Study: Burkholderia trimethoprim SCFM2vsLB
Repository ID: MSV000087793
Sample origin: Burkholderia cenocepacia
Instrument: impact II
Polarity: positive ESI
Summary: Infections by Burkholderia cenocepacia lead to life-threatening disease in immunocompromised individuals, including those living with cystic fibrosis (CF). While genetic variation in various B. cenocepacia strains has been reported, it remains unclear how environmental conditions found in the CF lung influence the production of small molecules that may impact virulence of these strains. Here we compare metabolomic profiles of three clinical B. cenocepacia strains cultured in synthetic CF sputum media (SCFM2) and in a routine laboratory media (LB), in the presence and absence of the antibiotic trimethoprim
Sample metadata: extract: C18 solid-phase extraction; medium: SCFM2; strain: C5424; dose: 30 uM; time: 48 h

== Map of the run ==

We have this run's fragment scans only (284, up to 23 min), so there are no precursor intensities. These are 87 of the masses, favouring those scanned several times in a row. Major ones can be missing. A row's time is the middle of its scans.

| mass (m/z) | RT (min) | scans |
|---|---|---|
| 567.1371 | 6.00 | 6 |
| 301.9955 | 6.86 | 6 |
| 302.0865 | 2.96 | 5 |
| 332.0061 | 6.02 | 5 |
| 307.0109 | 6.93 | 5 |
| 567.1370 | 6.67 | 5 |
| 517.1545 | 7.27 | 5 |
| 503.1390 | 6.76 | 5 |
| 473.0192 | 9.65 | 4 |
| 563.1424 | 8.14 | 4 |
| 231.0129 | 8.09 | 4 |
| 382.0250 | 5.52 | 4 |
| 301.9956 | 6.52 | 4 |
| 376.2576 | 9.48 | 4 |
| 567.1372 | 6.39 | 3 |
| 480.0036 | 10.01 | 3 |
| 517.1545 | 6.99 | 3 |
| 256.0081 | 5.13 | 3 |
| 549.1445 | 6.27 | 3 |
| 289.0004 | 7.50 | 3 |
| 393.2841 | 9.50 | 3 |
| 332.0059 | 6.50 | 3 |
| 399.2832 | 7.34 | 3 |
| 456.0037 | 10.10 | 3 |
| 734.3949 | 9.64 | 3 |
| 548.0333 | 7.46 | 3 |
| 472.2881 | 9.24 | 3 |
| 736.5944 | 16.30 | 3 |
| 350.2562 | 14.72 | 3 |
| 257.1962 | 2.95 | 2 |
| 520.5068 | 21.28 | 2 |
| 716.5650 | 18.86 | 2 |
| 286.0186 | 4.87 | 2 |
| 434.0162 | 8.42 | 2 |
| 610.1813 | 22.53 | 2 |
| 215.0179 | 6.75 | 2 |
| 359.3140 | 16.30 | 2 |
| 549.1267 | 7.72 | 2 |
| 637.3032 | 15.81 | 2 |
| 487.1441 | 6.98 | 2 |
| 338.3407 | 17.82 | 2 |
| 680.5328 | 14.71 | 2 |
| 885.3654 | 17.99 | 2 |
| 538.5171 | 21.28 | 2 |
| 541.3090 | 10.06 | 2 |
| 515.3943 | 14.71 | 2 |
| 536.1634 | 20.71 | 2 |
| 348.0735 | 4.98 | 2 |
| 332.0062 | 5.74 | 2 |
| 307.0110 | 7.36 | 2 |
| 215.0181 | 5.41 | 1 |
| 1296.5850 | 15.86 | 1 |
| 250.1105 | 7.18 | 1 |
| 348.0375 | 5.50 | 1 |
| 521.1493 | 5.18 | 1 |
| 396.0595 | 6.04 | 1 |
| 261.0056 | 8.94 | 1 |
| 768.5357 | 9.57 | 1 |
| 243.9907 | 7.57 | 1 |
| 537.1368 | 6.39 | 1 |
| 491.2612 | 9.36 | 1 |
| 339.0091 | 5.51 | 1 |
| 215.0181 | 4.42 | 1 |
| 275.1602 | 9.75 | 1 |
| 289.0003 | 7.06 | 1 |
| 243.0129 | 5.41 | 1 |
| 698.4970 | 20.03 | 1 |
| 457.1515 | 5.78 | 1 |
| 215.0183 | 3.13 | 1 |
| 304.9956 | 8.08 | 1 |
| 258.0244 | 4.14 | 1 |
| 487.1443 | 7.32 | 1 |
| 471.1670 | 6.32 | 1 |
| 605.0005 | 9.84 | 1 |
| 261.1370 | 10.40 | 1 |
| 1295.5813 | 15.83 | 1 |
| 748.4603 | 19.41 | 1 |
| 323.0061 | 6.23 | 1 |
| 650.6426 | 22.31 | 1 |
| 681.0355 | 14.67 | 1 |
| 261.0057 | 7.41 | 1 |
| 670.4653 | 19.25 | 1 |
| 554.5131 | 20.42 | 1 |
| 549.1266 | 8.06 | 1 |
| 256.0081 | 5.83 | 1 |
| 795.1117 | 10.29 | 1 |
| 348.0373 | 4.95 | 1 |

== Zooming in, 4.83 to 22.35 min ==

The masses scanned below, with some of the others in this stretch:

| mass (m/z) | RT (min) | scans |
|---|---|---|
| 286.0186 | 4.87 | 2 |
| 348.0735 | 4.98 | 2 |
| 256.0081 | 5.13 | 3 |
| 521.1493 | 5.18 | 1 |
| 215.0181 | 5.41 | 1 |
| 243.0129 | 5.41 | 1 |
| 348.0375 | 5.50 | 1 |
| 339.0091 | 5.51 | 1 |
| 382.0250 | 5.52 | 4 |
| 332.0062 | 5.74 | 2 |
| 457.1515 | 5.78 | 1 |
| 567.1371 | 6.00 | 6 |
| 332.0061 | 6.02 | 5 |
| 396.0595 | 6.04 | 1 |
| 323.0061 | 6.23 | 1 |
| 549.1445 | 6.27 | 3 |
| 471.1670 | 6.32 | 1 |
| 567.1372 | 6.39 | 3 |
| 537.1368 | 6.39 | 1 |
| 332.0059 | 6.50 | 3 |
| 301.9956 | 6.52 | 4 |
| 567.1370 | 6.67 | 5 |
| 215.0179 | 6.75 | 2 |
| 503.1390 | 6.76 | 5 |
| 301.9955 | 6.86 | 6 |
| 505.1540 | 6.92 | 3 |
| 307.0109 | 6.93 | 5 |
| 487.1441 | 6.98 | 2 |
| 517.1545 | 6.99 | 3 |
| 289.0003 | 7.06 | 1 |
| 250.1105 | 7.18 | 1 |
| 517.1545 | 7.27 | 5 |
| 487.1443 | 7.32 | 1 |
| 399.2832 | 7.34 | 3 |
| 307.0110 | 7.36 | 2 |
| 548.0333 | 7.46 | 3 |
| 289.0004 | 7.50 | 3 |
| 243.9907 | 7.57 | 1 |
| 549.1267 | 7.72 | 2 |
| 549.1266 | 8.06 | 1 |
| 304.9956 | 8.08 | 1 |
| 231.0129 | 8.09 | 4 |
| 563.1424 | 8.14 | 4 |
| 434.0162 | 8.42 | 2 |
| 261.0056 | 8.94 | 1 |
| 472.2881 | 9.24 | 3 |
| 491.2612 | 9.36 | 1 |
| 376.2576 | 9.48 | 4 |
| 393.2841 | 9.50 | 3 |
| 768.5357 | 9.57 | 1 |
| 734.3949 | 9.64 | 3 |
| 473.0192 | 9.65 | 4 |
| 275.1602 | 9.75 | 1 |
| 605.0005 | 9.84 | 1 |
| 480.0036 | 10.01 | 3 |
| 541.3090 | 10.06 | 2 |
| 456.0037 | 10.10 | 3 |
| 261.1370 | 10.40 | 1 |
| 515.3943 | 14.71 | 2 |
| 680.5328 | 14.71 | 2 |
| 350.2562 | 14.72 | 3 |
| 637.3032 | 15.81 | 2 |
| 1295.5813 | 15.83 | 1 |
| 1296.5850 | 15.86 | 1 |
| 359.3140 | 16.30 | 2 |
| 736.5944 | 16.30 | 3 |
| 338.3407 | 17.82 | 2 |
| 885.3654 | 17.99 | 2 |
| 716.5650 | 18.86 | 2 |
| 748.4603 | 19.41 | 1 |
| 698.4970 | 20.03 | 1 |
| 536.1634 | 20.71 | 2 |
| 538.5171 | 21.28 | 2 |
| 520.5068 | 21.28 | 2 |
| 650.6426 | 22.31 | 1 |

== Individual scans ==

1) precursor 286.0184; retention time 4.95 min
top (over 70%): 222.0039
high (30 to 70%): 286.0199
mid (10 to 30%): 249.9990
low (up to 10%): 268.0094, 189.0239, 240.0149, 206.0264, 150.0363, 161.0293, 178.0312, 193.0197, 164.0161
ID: Likely formula C11H11NO4S2 ([M+H]+, ion C11H12NO4S2+).
Peak formulas, by exact mass:
- 222.0039 C10H8NOS2+ (loss of CH2O2 + H2O)
- 240.0149 C10H10NO2S2+ (loss of CH2O2)
- 249.9990 C11H8NO2S2+ (loss of 2 H2O)
- 268.0094 C11H10NO3S2+ (loss of H2O)
- 286.0199 C11H12NO4S2+ precursor
Structure candidates for C11H11NO4S2 [M+H]+, most likely first:
- O=C(O)CC(C(=O)O)c1ccc2c(c1)NC(S)S2 (11%)
- 2-(2-sulfanyl-3H-1,3-benzothiazol-2-yl)butanedioic acid, O=C(O)CC(C(=O)O)C1(S)Nc2ccccc2S1 (4%)
- something else (85%)

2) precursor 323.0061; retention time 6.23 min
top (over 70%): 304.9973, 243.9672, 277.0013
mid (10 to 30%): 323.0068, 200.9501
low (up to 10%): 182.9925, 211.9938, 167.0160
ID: Likely formula C11H14O5S3 ([M+H]+, ion C11H15O5S3+).
Peak formulas, by exact mass:
- 167.0160 C8H7O2S+ (loss of C3H8O3S2)
- 182.9925 C8H7OS2+ (loss of C3H8O4S)
- 200.9501 C7H5OS3+ (loss of C4H10O4)
- 277.0013 C10H13O3S3+ (loss of CH2O2)
- 304.9973 C11H13O4S3+ (loss of H2O)
- 323.0068 C11H15O5S3+ precursor

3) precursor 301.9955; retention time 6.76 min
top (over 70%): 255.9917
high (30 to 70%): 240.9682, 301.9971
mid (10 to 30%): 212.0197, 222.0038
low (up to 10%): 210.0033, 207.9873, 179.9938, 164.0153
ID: Likely metal adduct ion.

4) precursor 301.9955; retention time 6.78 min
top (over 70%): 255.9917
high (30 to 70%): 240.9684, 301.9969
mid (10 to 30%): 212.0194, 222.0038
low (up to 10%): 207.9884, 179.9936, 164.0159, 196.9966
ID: Likely metal adduct ion.

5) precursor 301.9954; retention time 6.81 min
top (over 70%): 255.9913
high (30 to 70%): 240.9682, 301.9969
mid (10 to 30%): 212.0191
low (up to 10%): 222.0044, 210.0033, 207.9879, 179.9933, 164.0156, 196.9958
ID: Likely metal adduct ion.

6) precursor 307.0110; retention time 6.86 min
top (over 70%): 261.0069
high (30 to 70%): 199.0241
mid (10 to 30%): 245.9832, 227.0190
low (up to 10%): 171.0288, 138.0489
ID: Tentatively CSc1c(O)c(SC)c(SC)c(O)c1CC(=O)O (C11H14O4S3, [M+H]+). Likely class: Phenols.
Peak formulas, by exact mass:
- 171.0288 C8H11S2+ (loss of C3H4O4S)
- 199.0241 C9H11OS2+ (loss of C2H4O3S)
- 227.0190 C10H11O2S2+ (loss of CH4O2S)
- 261.0069 C10H13O2S3+ (loss of CH2O2)
Structure candidates for C11H14O4S3 [M+H]+, most likely first:
- CSc1c(O)c(SC)c(SC)c(O)c1CC(=O)O (58%)
- something else (42%)

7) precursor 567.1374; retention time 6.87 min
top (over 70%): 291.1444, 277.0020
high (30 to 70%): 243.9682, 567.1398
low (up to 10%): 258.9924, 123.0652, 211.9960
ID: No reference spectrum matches. Candidate ion formulas, none certain: C25H27O15+ 0.35.

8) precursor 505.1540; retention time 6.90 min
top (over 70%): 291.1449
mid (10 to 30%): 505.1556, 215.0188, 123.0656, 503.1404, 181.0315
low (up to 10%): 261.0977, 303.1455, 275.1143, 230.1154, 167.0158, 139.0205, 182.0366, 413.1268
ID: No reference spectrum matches. Candidate ion formulas, none certain: C25H29O9S+ 0.12.

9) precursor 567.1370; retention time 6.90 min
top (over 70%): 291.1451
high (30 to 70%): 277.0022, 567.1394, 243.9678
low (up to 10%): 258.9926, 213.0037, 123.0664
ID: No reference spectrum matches. Candidate ion formulas, none certain: C25H27O15+ 0.50.

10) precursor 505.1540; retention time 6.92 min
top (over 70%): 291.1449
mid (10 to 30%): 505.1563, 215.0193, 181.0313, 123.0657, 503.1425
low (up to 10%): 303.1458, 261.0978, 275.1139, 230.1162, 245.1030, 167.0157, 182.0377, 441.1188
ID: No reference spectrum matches. Candidate ion formulas, none certain: C25H29O9S+ 0.12.

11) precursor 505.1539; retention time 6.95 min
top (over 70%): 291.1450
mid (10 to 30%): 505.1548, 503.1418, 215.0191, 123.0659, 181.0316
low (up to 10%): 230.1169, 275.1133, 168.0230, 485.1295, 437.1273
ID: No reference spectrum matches. Candidate ion formulas, none certain: C25H29O9S+ 0.15.

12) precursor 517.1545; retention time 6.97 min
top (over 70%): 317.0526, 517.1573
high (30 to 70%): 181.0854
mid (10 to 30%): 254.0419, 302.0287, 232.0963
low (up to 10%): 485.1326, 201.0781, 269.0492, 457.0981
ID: Ion formula probably C24H29N4O5S2+.
Peak formulas, by exact mass:
- 181.0854 C10H13O3+
- 232.0963 C13H14NO3+
- 485.1326 C23H25N4O4S2+ (loss of CH4O)
- 517.1573 C24H29N4O5S2+ precursor

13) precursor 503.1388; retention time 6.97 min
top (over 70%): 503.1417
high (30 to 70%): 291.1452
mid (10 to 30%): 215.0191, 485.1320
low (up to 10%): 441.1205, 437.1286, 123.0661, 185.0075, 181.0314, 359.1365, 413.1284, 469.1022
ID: Ion formula probably C23H27N4O5S2+. This scan alone may not settle the call.
Peak formulas, by exact mass:
- 181.0314 C9H9O2S+
- 469.1022 C22H21N4O4S2+
- 485.1320 C23H25N4O4S2+ (loss of H2O)
- 503.1417 C23H27N4O5S2+ precursor

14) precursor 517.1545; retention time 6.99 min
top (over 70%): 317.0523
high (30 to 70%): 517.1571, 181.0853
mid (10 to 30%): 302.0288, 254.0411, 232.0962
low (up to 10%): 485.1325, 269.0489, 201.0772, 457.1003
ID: Ion formula probably C24H29N4O5S2+.
Peak formulas, by exact mass:
- 181.0853 C10H13O3+
- 254.0411 C10H12N3OS2+
- 485.1325 C23H25N4O4S2+ (loss of CH4O)
- 517.1571 C24H29N4O5S2+ precursor

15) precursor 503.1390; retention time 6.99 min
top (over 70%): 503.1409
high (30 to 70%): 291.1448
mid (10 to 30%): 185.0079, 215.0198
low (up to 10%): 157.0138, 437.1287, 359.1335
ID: Ion formula probably C23H27N4O5S2+. This scan alone may not settle the call.
Peak formulas, by exact mass:
- 185.0079 C8H9OS2+
- 291.1448 C14H19N4O3+
- 503.1409 C23H27N4O5S2+ precursor

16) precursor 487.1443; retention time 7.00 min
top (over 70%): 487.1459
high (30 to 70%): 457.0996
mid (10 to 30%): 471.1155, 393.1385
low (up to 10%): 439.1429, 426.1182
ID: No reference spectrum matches. Candidate ion formulas, none certain: C21H27O13+ 0.56. If C21H27O13+: assigned ions: 471.1155 C20H23O13+, 457.0996 C19H21O13+.

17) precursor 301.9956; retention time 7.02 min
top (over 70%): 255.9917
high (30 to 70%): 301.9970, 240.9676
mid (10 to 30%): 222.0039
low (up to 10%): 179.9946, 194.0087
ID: Likely metal adduct ion.

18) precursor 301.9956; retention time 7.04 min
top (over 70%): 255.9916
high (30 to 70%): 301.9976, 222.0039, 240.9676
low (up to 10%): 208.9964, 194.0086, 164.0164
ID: Likely formula C11H11NO3S3 ([M+H]+, ion C11H12NO3S3+). This scan alone may not settle the call.
Peak formulas, by exact mass:
- 194.0086 C9H8NS2+ (loss of C2H4O3S)
- 222.0039 C10H8NOS2+ (loss of CH4O2S)
- 255.9916 C10H10NOS3+ (loss of CH2O2)
- 301.9976 C11H12NO3S3+ precursor

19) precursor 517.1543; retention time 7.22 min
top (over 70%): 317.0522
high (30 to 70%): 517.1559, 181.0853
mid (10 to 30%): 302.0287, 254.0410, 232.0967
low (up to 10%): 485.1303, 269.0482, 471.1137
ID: Ion formula probably C24H29N4O5S2+.
Peak formulas, by exact mass:
- 181.0853 C10H13O3+
- 232.0967 C13H14NO3+
- 485.1303 C23H25N4O4S2+ (loss of CH4O)
- 517.1559 C24H29N4O5S2+ precursor

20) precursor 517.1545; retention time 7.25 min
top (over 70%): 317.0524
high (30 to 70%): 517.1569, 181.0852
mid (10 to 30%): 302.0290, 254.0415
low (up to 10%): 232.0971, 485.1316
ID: Ion formula probably C24H29N4O5S2+.
Peak formulas, by exact mass:
- 181.0852 C10H13O3+
- 232.0971 C13H14NO3+
- 254.0415 C10H12N3OS2+
- 517.1569 C24H29N4O5S2+ precursor

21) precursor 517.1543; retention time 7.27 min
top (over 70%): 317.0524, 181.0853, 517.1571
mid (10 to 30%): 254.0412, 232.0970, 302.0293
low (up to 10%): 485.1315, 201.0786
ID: Ion formula probably C24H29N4O5S2+.
Peak formulas, by exact mass:
- 181.0853 C10H13O3+
- 232.0970 C13H14NO3+
- 254.0412 C10H12N3OS2+
- 485.1315 C23H25N4O4S2+ (loss of CH4O)
- 517.1571 C24H29N4O5S2+ precursor

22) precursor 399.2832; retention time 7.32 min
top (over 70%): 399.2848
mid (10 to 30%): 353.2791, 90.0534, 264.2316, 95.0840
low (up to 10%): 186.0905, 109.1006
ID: Likely formula C21H38N2O5 ([M+H]+, ion C21H39N2O5+). Likely class: Carboxylic acids and derivatives.
Peak formulas, by exact mass:
- 90.0534 C3H8NO2+
- 95.0840 C7H11+
- 109.1006 C8H13+
- 186.0905 C12H12NO+
- 264.2316 C17H30NO+ (loss of C4H9NO4)
- 353.2791 C20H37N2O3+ (loss of CH2O2)
- 399.2848 C21H39N2O5+ precursor

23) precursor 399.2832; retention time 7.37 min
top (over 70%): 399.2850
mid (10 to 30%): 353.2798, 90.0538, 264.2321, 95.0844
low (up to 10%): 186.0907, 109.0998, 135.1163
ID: Likely formula C21H38N2O5 ([M+H]+, ion C21H39N2O5+). Likely class: Carboxylic acids and derivatives.
Peak formulas, by exact mass:
- 90.0538 C3H8NO2+
- 95.0844 C7H11+
- 109.0998 C8H13+
- 135.1163 C10H15+
- 186.0907 C12H12NO+
- 264.2321 C17H30NO+ (loss of C4H9NO4)
- 353.2798 C20H37N2O3+ (loss of CH2O2)
- 399.2850 C21H39N2O5+ precursor

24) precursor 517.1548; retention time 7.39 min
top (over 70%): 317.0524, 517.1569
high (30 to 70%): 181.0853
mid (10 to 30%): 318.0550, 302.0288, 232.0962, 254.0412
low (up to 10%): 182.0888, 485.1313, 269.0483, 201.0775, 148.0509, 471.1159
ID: Likely formula C24H28N4O5S2 ([M+H]+, ion C24H29N4O5S2+).
Peak formulas, by exact mass:
- 181.0853 C10H13O3+
- 254.0412 C10H12N3OS2+
- 485.1313 C23H25N4O4S2+ (loss of CH4O)
- 517.1569 C24H29N4O5S2+ precursor

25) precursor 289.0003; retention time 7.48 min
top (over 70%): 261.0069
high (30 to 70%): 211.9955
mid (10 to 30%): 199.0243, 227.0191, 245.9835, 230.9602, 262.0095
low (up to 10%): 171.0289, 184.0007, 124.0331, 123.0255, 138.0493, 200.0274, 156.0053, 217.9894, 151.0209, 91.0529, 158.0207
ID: Likely formula C11H12O3S3 ([M+H]+, ion C11H13O3S3+).
Peak formulas, by exact mass:
- 123.0255 C7H7S+ (loss of C4H6O3S2)
- 171.0289 C8H11S2+ (loss of C3H2O3S)
- 199.0243 C9H11OS2+ (loss of C2H2O2S)
- 227.0191 C10H11O2S2+ (loss of CH2OS)
- 230.9602 C8H7O2S3+ (loss of C3H6O)
- 261.0069 C10H13O2S3+ (loss of CO)
Structure candidates for C11H14O4S3 [M+H-H2O]+, most likely first:
- CSc1c(O)c(SC)c(SC)c(O)c1CC(=O)O (11%)
- something else (89%)

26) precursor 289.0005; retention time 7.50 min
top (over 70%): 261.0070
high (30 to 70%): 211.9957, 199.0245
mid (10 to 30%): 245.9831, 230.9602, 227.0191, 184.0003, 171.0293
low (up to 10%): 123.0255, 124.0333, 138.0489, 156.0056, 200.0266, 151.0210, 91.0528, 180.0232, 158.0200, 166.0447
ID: Likely formula C11H12O3S3 ([M+H]+, ion C11H13O3S3+).
Peak formulas, by exact mass:
- 123.0255 C7H7S+ (loss of C4H6O3S2)
- 171.0293 C8H11S2+ (loss of C3H2O3S)
- 199.0245 C9H11OS2+ (loss of C2H2O2S)
- 227.0191 C10H11O2S2+ (loss of CH2OS)
- 230.9602 C8H7O2S3+ (loss of C3H6O)
- 261.0070 C10H13O2S3+ (loss of CO)
Structure candidates for C11H14O4S3 [M+H-H2O]+, most likely first:
- CSc1c(O)c(SC)c(SC)c(O)c1CC(=O)O (11%)
- something else (89%)

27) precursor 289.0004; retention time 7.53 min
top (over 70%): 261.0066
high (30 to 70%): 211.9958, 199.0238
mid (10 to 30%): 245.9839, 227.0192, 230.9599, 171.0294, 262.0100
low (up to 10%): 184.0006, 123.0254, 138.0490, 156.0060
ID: Likely formula C11H12O3S3 ([M+H]+, ion C11H13O3S3+).
Peak formulas, by exact mass:
- 123.0254 C7H7S+ (loss of C4H6O3S2)
- 171.0294 C8H11S2+ (loss of C3H2O3S)
- 199.0238 C9H11OS2+ (loss of C2H2O2S)
- 227.0192 C10H11O2S2+ (loss of CH2OS)
- 230.9599 C8H7O2S3+ (loss of C3H6O)
- 261.0066 C10H13O2S3+ (loss of CO)
Structure candidates for C11H14O4S3 [M+H-H2O]+, most likely first:
- CSc1c(O)c(SC)c(SC)c(O)c1CC(=O)O (11%)
- something else (89%)

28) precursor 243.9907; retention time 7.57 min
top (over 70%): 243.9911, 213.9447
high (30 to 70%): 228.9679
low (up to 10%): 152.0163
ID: Ion formula probably C9H10NOS3+.
Peak formulas, by exact mass:
- 152.0163 C7H6NOS+ (loss of C2H4S2)
- 213.9447 C7H4NOS3+ (loss of C2H6)
- 243.9911 C9H10NOS3+ precursor
Structure candidates for C9H9NOS3 [M+H]+, most likely first:
- CSc1nc2sc(C(C)=O)c(C)c2s1 (11%)
- something else (89%)

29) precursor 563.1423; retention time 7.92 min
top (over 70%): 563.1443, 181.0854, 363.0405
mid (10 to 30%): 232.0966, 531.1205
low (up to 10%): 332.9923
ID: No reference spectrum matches. Candidate ion formulas, none certain: C19H31O19+ 0.31. Neutral losses: CH4O to 531.1205.

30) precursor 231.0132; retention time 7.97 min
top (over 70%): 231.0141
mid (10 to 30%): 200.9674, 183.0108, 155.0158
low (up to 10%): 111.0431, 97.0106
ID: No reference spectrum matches. Candidate ion formulas, none certain: C9H11O3S2+ 0.45. Neutral losses: CH4S to 183.0108.

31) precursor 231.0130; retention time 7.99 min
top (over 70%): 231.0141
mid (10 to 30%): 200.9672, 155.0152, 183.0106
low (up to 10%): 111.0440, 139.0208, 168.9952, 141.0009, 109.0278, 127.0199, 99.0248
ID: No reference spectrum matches. Candidate ion formulas, none certain: C9H11O3S2+ 0.60. If right, neutral C9H10O3S2, [M+H]+. If C9H11O3S2+: fragments: 200.9672 C7H5O3S2+, 183.0106 C8H7O3S+, 168.9952 C7H5O3S+, 155.0152 C7H7O2S+, 141.0009 C6H5O2S+, 139.0208 C7H7OS+, 127.0199 C6H7OS+, 111.0440 C6H7O2+, 109.0278 C6H5O2+, 99.0248 C5H7S+. Neutral losses: CH4S to 183.0106.

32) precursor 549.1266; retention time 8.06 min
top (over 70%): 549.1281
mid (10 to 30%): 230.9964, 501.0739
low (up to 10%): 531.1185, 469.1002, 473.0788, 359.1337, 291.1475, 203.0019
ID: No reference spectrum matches. Candidate ion formulas, none certain: C22H31O12P2+ 0.73. If right, neutral C22H30O12P2, [M+H]+. If C22H31O12P2+: fragment formulas: 531.1185 C22H29O11P2+, 501.0739 C20H23O11P2+, 469.1002 C17H27O11P2+. Neutral losses: H2O to 531.1185.

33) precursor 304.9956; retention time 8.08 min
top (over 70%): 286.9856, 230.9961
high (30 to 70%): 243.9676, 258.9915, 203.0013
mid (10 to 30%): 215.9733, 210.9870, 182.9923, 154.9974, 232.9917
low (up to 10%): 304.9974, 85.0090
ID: Ion formula probably C11H13O4S3+.
Peak formulas, by exact mass:
- 85.0090 C4H5S+
- 154.9974 C7H7S2+ (loss of C4H6O4S)
- 182.9923 C8H7OS2+ (loss of C3H6O3S)
- 203.0013 C8H11S3+ (loss of C3H2O4)
- 210.9870 C9H7O2S2+ (loss of C2H6O2S)
- 230.9961 C9H11OS3+ (loss of C2H2O3)
- 232.9917 C8H9O4S2+ (loss of C3H4S)
- 258.9915 C10H11O2S3+ (loss of CH2O2)
- 286.9856 C11H11O3S3+ (loss of H2O)
- 304.9974 C11H13O4S3+ precursor
Structure candidates for C11H12O4S3 [M+H]+, most likely first:
- CSC1=C(CC(=O)O)C(=O)C(SC)=C(SC)C1=O (in silico) (12%)
- something else (88%)

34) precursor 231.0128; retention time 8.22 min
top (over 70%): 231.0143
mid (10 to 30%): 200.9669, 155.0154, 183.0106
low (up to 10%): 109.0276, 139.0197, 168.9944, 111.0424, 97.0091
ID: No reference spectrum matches. Candidate ion formulas, none certain: C9H11O3S2+ 0.47. Neutral losses: CH4S to 183.0106.

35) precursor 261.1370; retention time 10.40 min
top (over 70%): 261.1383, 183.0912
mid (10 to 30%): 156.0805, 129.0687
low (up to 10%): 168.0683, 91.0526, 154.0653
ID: Likely formula C18H16N2 ([M+H]+, ion C18H17N2+).
Peak formulas, by exact mass:
- 129.0687 C10H9+ (loss of C8H8N2)
- 156.0805 C11H10N+ (loss of C7H7N)
- 183.0912 C12H11N2+ (loss of C6H6)
- 261.1383 C18H17N2+ precursor

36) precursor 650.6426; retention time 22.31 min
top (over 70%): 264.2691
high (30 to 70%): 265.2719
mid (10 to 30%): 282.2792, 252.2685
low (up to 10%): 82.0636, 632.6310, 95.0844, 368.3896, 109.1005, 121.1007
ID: The fragments point to ceramide: Cer 18:1;O2/24:0, C42H83NO3, [M+H]+. Double-bond positions are not determined.
Peak formulas, by exact mass:
- 252.2685 C17H34N+
- 264.2691 C18H34N+
- 282.2792 C18H36NO+

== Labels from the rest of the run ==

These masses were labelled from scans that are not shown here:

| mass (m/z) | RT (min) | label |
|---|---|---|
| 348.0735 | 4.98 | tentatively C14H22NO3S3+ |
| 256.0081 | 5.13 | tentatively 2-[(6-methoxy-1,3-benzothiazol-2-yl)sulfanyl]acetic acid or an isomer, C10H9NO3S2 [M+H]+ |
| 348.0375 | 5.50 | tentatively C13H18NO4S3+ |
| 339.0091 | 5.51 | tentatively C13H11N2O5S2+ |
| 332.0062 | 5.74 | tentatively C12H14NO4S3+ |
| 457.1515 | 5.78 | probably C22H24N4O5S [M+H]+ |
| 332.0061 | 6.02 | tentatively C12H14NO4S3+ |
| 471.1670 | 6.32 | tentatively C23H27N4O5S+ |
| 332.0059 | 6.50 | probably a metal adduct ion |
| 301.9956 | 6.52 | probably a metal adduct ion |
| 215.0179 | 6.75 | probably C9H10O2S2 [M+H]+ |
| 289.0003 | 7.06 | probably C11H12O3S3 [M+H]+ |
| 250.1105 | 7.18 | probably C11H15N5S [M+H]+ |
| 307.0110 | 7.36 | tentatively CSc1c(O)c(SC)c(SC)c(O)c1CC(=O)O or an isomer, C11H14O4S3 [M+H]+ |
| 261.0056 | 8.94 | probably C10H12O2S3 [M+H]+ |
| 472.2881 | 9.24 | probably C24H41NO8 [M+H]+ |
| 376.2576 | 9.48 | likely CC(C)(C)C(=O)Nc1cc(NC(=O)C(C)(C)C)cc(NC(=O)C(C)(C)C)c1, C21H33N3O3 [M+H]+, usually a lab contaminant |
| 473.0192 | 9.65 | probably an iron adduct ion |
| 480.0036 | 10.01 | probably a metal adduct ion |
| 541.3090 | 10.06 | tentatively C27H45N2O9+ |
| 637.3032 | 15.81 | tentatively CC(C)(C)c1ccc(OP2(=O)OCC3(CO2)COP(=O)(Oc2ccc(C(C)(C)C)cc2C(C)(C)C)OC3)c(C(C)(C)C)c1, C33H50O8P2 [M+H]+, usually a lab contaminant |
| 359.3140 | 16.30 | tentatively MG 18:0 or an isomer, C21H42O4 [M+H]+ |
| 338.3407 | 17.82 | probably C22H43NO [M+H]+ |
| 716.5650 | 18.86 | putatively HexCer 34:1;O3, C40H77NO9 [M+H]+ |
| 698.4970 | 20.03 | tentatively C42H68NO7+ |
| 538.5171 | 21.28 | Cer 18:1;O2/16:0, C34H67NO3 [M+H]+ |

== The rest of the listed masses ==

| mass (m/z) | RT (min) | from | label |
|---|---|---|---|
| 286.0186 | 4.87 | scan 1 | probably C11H11NO4S2 [M+H]+ |
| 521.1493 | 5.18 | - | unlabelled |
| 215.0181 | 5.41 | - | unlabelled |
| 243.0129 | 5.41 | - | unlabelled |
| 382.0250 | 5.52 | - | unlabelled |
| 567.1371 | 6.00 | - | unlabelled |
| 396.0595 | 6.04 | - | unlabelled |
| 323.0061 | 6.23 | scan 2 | probably C11H14O5S3 [M+H]+ |
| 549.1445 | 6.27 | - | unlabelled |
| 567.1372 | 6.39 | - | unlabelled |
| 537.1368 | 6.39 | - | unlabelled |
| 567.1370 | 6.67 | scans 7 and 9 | unlabelled |
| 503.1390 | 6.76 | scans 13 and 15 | tentatively C23H27N4O5S2+ |
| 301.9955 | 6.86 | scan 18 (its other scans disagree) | probably C11H11NO3S3 [M+H]+ |
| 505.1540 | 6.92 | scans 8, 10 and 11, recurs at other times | unlabelled (perhaps background, or a peak's tail) |
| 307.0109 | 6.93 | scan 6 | tentatively CSc1c(O)c(SC)c(SC)c(O)c1CC(=O)O, C11H14O4S3 [M+H]+ |
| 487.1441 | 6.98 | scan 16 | unlabelled |
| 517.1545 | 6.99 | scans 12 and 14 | tentatively C24H29N4O5S2+ |
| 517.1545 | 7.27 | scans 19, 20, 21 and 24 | probably C24H28N4O5S2 [M+H]+ |
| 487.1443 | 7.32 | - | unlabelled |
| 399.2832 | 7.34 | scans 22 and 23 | probably C21H38N2O5 [M+H]+ |
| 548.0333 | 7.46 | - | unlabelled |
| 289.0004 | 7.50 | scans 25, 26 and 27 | probably C11H12O3S3 [M+H]+ |
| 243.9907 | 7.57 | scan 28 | tentatively C9H10NOS3+ |
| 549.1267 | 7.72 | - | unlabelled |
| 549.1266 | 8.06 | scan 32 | unlabelled |
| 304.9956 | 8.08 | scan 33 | tentatively C11H13O4S3+ |
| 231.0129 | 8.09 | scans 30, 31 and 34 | unlabelled |
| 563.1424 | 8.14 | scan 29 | unlabelled |
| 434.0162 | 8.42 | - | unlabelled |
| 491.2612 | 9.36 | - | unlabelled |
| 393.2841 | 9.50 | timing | probably [M+NH4]+ of the molecule that gives 376.2576 (C21H33N3O3), usually a lab contaminant |
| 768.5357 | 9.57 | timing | probably [2M+NH4]+ of the molecule that gives 376.2576 (C21H33N3O3), usually a lab contaminant |
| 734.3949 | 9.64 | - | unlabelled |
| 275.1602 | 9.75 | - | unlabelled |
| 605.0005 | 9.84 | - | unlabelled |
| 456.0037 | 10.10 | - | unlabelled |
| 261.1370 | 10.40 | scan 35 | probably C18H16N2 [M+H]+ |
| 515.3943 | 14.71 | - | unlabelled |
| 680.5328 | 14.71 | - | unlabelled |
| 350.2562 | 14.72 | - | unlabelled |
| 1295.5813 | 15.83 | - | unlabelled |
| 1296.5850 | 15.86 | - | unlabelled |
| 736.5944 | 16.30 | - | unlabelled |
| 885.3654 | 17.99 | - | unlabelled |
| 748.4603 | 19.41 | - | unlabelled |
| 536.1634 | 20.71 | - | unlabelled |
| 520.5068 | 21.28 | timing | probably [M+H-H2O]+ of the molecule that gives 538.5171 (Cer 18:1;O2/16:0) |
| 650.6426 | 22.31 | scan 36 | Cer 18:1;O2/24:0, C42H83NO3 [M+H]+ |

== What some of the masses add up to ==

- At 9.48 min, 3 masses probably come from one molecule, likely CC(C)(C)C(=O)Nc1cc(NC(=O)C(C)(C)C)cc(NC(=O)C(C)(C)C)c1 (C21H33N3O3), usually a lab contaminant: 376.2576 [M+H]+, 393.2841 [M+NH4]+ and 768.5357 [2M+NH4]+.
- At 21.28 min, 2 masses probably come from one molecule, Cer 18:1;O2/16:0 (C34H67NO3): 538.5171 [M+H]+ and 520.5068 [M+H-H2O]+.